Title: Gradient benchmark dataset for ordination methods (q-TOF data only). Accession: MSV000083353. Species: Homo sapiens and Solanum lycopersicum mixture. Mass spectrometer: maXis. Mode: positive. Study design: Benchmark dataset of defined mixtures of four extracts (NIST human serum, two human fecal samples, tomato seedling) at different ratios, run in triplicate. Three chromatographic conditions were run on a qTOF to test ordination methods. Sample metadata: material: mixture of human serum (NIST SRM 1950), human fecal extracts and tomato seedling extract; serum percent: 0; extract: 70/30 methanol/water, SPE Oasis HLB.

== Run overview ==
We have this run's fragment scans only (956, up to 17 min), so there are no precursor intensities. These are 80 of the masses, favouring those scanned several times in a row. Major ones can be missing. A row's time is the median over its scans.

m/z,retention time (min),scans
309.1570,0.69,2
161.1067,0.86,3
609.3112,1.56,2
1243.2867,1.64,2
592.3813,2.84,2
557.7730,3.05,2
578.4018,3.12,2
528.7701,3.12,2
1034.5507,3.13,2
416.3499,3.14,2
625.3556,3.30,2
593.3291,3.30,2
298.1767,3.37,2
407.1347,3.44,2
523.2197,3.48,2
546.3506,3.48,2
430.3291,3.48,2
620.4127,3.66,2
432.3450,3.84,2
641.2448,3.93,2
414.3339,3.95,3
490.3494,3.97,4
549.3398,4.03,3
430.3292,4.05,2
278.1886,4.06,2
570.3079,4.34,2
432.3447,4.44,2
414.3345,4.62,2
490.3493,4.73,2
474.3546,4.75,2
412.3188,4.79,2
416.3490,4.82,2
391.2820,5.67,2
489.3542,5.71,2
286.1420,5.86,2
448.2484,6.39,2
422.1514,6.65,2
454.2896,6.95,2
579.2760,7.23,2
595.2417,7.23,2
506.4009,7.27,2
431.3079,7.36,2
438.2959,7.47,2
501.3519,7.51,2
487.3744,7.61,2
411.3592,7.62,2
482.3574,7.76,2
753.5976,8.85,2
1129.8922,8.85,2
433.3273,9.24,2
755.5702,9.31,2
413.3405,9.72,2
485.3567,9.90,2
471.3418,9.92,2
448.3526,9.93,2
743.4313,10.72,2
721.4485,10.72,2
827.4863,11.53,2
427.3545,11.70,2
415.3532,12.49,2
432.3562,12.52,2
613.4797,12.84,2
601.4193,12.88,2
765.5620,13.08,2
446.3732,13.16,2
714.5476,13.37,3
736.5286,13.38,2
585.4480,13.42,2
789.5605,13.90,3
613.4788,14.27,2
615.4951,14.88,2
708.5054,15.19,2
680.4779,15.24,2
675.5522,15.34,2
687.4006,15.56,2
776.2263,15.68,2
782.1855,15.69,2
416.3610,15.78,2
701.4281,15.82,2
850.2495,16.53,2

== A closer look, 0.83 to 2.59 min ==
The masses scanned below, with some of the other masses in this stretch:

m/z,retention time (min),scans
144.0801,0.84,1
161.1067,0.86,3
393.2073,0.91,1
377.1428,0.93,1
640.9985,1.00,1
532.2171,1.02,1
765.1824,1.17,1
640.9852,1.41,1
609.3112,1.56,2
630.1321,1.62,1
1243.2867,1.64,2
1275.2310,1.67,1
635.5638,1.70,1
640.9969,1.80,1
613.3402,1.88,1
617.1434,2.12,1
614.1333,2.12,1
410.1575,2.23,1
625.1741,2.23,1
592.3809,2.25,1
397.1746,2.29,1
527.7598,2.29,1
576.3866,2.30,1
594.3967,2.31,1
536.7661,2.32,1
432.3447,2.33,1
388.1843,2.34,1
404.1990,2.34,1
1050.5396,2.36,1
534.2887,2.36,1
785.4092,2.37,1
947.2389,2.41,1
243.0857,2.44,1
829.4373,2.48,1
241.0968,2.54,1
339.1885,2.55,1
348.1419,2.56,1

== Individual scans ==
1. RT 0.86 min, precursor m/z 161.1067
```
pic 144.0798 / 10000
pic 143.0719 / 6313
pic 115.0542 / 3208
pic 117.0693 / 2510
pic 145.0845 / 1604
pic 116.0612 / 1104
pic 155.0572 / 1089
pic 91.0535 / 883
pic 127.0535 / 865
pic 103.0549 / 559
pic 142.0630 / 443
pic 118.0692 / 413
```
Likely Tryptamine, NCCc1c[nH]c2ccccc12 (C10H12N2, [M+H]+).
Peak formulas, by exact mass: 91.0535 C7H7+; 103.0549 C8H7+; 115.0542 C9H7+; 116.0612 C9H8+•; 117.0693 C9H9+; 143.0719 C10H9N+•; 144.0798 C10H10N+
Ranked candidates for C10H12N2 [M+H]+: Tryptamine, NCCc1c[nH]c2ccccc12 (0.83); something else (0.17)

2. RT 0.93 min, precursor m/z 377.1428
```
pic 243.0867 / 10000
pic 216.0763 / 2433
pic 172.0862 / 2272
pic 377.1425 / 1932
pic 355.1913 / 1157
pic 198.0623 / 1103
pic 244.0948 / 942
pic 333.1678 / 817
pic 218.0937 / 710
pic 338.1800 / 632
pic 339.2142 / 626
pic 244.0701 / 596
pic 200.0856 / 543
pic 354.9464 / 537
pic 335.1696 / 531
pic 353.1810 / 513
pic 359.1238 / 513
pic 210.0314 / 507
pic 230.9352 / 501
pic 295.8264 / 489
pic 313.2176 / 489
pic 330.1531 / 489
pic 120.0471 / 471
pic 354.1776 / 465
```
C17H20N4O6, seen as [M+H]+; assigned to Riboflavin, Cc1cc2nc3c(=O)[nH]c(=O)nc-3n(CC(O)C(O)C(O)CO)c2cc1C. Likely class: Pteridines and derivatives.
Peak formulas, by exact mass: 172.0862 C10H10N3+; 198.0623 C8H10N2O4+•; 216.0763 C11H10N3O2+; 244.0701 C12H10N3O3+; 377.1425 C17H21N4O6+ (precursor)
Ranked candidates for C17H20N4O6 [M+H]+: Riboflavin, Cc1cc2nc3c(=O)[nH]c(=O)nc-3n(CC(O)C(O)C(O)CO)c2cc1C (0.90); something else (0.10)

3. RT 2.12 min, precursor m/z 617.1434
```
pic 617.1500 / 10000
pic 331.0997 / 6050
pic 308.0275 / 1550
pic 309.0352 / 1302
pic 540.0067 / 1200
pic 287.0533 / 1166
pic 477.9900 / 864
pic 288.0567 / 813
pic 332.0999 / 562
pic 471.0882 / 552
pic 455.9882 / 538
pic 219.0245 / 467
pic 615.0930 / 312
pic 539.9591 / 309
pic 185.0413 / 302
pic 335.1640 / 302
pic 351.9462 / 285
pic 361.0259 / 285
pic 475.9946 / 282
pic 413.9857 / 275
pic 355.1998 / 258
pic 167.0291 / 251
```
Likely kaempferol-3-O-rutinoside, CC1OC(OCC2OC(Oc3c(-c4ccc(O)cc4)oc4cc(O)cc(O)c4c3=O)C(O)C(O)C2O)C(O)C(O)C1O or a close isomer (C27H30O15, [M+Na]+).
Peak formulas, by exact mass: 185.0413 C6H10NaO5+; 308.0275 C15H9NaO6+•; 309.0352 C15H10NaO6+; 331.0997 C12H20NaO9+; 335.1640 C22H23O3+; 361.0259 C9H13O15+; 471.0882 C21H20NaO11+; 617.1500 C27H30NaO15+ (precursor)

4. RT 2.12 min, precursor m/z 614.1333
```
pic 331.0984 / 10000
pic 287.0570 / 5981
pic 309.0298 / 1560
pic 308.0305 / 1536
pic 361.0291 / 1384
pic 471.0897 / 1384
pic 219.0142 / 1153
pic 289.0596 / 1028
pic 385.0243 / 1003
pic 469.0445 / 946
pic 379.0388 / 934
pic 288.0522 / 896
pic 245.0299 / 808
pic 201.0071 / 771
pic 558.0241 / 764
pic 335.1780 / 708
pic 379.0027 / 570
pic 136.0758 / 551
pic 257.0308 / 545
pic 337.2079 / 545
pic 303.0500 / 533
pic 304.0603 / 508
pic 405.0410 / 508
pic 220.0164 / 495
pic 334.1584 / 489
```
Low-mass fragments fit 136.0758 C8H10NO+. No formula scored well. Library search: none.

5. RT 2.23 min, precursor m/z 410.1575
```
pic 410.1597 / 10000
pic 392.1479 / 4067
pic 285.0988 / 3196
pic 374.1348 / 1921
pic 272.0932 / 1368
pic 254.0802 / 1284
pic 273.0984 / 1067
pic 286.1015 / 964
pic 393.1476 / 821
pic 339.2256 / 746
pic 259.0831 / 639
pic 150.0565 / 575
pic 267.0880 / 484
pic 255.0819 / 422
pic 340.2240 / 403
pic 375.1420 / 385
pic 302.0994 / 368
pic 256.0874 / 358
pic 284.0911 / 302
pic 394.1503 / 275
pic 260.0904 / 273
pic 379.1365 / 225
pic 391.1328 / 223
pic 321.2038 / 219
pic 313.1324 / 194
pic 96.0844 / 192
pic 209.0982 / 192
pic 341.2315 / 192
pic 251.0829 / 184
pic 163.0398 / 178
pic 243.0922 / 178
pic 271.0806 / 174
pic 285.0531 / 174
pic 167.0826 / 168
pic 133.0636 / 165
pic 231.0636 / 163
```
Tentative composition C23H24NO6+.
Peak formulas, by exact mass: 133.0636 C9H9O+; 231.0636 C13H11O4+; 254.0802 C15H12NO3+; 259.0831 C14H13NO4+•; 260.0904 C14H14NO4+; 267.0880 C16H13NO3+•; 273.0984 C15H15NO4+•; 284.0911 C16H14NO4+; 285.0988 C16H15NO4+•; 392.1479 C23H22NO5+; 410.1597 C23H24NO6+ (precursor)

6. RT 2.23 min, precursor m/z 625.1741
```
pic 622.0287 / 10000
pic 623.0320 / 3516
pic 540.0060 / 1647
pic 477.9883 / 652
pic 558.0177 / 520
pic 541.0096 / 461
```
Ion formula C28H33O16+; adduct and structure open. Much of the strong signal is not assigned to this ion.

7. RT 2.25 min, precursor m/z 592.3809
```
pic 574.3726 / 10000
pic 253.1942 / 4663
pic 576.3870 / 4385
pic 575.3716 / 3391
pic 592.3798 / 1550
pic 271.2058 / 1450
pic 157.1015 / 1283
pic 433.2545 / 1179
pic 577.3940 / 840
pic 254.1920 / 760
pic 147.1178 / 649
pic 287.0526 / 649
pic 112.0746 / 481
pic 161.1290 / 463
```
C33H54NO8+; most likely C33H53NO8 as [M+H]+. No structure assigned. Likely class: Steroids and steroid derivatives.
Peak formulas, by exact mass: 112.0746 C6H10NO+; 157.1015 C12H13+; 253.1942 C19H25+; 271.2058 C19H27O+; 574.3726 C33H52NO7+; 592.3798 C33H54NO8+ (precursor)

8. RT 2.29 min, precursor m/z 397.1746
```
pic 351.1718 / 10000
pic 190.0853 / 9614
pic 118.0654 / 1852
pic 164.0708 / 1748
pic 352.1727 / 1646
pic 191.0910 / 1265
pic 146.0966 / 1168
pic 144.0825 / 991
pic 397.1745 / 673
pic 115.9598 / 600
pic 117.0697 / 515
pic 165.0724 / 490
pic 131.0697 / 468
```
[M+H]+ of C22H24N2O5; a weak lead is Benazeprilat, O=C(O)CN1C(=O)C(NC(CCc2ccccc2)C(=O)O)CCc2ccccc21 or something close to it. Likely class: Carboxylic acids and derivatives.
Peak formulas, by exact mass: 117.0697 C9H9+; 118.0654 C8H8N+; 131.0697 C6H11O3+; 146.0966 C10H12N+; 164.0708 C9H10NO2+; 190.0853 C11H12NO2+; 397.1745 C22H25N2O5+ (precursor)

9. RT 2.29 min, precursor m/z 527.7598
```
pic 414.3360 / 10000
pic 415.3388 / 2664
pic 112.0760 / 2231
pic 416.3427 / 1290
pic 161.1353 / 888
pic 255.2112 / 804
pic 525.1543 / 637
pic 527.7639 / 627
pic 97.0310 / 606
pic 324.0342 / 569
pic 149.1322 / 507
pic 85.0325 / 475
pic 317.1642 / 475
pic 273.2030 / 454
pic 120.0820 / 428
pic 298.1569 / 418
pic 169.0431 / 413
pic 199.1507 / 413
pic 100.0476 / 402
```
Low-mass fragments fit 149.1322 C11H17+, 112.0760 C6H10NO+. No formula scored well. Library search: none.

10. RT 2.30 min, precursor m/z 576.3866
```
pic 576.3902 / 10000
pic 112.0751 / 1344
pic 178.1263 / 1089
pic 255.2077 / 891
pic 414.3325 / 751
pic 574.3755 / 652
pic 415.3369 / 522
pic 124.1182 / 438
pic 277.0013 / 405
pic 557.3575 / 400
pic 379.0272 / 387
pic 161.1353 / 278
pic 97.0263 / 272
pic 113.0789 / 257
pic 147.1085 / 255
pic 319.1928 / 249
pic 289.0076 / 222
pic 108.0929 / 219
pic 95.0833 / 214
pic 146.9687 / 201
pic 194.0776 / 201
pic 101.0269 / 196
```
Ion formula C33H54NO7+; adduct and structure open. A better scan would help confirm this.

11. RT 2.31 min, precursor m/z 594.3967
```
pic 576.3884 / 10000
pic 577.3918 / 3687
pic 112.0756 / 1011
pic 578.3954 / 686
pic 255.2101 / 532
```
Tentative composition C33H56NO8+. Likely class: Steroids and steroid derivatives.
Peak formulas, by exact mass: 112.0756 C6H10NO+; 255.2101 C19H27+; 576.3884 C33H54NO7+

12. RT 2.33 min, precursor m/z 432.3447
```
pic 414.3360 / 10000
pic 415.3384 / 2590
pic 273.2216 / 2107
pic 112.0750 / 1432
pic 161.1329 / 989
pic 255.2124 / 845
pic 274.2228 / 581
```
Tentative composition C27H46NO3+. This ion alone may not settle the call.
Peak formulas, by exact mass: 112.0750 C6H10NO+; 161.1329 C12H17+; 273.2216 C19H29O+; 414.3360 C27H44NO2+

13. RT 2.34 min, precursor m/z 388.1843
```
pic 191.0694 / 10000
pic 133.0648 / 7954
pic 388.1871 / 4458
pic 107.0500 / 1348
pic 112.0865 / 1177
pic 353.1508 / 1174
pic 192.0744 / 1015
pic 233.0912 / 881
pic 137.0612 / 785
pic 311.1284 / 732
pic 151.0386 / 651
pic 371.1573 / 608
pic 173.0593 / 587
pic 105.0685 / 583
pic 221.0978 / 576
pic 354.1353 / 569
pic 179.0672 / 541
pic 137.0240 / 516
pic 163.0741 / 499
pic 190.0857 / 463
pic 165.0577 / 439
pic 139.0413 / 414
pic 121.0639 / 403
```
C20H26N3O5+; most likely C20H25N3O5 as [M+H]+. No structure assigned.
Peak formulas, by exact mass: 112.0865 C5H10N3+; 121.0639 C8H9O+; 133.0648 C9H9O+; 137.0240 C7H5O3+; 151.0386 C8H7O3+; 163.0741 C10H11O2+; 173.0593 C11H9O2+; 190.0857 C11H12NO2+; 191.0694 C11H11O3+; 233.0912 C12H13N2O3+; 311.1284 C19H19O4+; 388.1871 C20H26N3O5+ (precursor)

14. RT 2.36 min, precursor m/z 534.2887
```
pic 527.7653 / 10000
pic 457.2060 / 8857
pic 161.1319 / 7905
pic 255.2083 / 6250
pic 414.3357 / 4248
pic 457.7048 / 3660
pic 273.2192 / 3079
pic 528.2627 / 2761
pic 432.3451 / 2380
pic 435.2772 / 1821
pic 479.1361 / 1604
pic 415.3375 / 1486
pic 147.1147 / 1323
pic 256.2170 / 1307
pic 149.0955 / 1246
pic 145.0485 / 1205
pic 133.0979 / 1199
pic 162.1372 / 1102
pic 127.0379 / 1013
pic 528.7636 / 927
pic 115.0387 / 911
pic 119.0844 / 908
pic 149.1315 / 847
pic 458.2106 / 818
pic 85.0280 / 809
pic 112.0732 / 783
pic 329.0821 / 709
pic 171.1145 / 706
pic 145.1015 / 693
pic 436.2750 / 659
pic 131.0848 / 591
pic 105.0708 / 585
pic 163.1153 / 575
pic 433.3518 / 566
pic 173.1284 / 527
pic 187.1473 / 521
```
Low-mass fragments fit 161.1319 C12H17+, 149.1315 C11H17+, 145.1015 C11H13+, 131.0848 C10H11+, 115.0387 C5H7O3+, 85.0280 C4H5O2+. No formula scored well. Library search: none.

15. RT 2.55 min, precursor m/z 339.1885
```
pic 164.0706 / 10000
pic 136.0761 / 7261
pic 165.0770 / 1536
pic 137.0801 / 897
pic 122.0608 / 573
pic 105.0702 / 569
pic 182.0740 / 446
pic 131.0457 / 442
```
Low-mass fragments fit 136.0761 C8H10NO+, 105.0702 C8H9+. Possible markers: 136.0761 (tyrosine immonium). Ranked ion formulas (unconfirmed): C17H27N2O5+ 0.23. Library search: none.

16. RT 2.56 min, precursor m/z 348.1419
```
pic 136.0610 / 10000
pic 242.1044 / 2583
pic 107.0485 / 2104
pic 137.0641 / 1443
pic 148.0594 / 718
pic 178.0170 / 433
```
C19H18N5O2+; most likely C19H17N5O2 as [M+H]+. No structure assigned.
Peak formulas, by exact mass: 107.0485 C7H7O+; 136.0610 C5H6N5+; 242.1044 C14H14N2O2+•

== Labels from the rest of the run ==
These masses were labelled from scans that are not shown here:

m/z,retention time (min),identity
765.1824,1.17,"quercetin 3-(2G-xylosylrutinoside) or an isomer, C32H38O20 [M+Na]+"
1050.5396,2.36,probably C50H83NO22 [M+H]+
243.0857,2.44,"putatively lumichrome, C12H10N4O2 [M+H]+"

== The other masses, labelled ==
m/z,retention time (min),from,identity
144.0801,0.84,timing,probably [M+H-NH3]+ of the molecule that gives 161.1067 (likely Tryptamine)
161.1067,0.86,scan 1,"likely Tryptamine, C10H12N2 [M+H]+"
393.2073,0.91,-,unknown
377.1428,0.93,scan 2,"Riboflavin, C17H20N4O6 [M+H]+"
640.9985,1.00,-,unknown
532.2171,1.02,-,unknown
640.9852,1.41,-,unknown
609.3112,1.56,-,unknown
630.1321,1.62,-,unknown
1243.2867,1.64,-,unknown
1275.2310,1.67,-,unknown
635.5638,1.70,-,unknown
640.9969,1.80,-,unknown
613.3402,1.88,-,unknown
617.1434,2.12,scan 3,"likely kaempferol-3-O-rutinoside or an isomer, C27H30O15 [M+Na]+"
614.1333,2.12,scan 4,unknown
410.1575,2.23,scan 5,tentatively C23H24NO6+
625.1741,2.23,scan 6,probably C28H33O16+ (the spectrum may be mixed)
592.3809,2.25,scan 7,probably C33H53NO8 [M+H]+
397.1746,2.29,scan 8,"tentatively Benazeprilat or an isomer, C22H24N2O5 [M+H]+"
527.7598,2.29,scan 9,unknown
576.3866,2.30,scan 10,probably C33H54NO7+
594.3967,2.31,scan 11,tentatively C33H56NO8+
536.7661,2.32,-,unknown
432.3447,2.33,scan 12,tentatively C27H46NO3+
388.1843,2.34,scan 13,probably C20H25N3O5 [M+H]+
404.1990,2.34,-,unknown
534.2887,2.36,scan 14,unknown
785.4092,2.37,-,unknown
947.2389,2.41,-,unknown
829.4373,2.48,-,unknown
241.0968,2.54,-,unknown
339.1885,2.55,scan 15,unknown
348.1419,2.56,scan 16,probably C19H17N5O2 [M+H]+

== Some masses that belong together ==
- At 0.86 min, 2 masses probably come from one molecule, likely Tryptamine (C10H12N2): 161.1067 [M+H]+ and 144.0801 [M+H-NH3]+.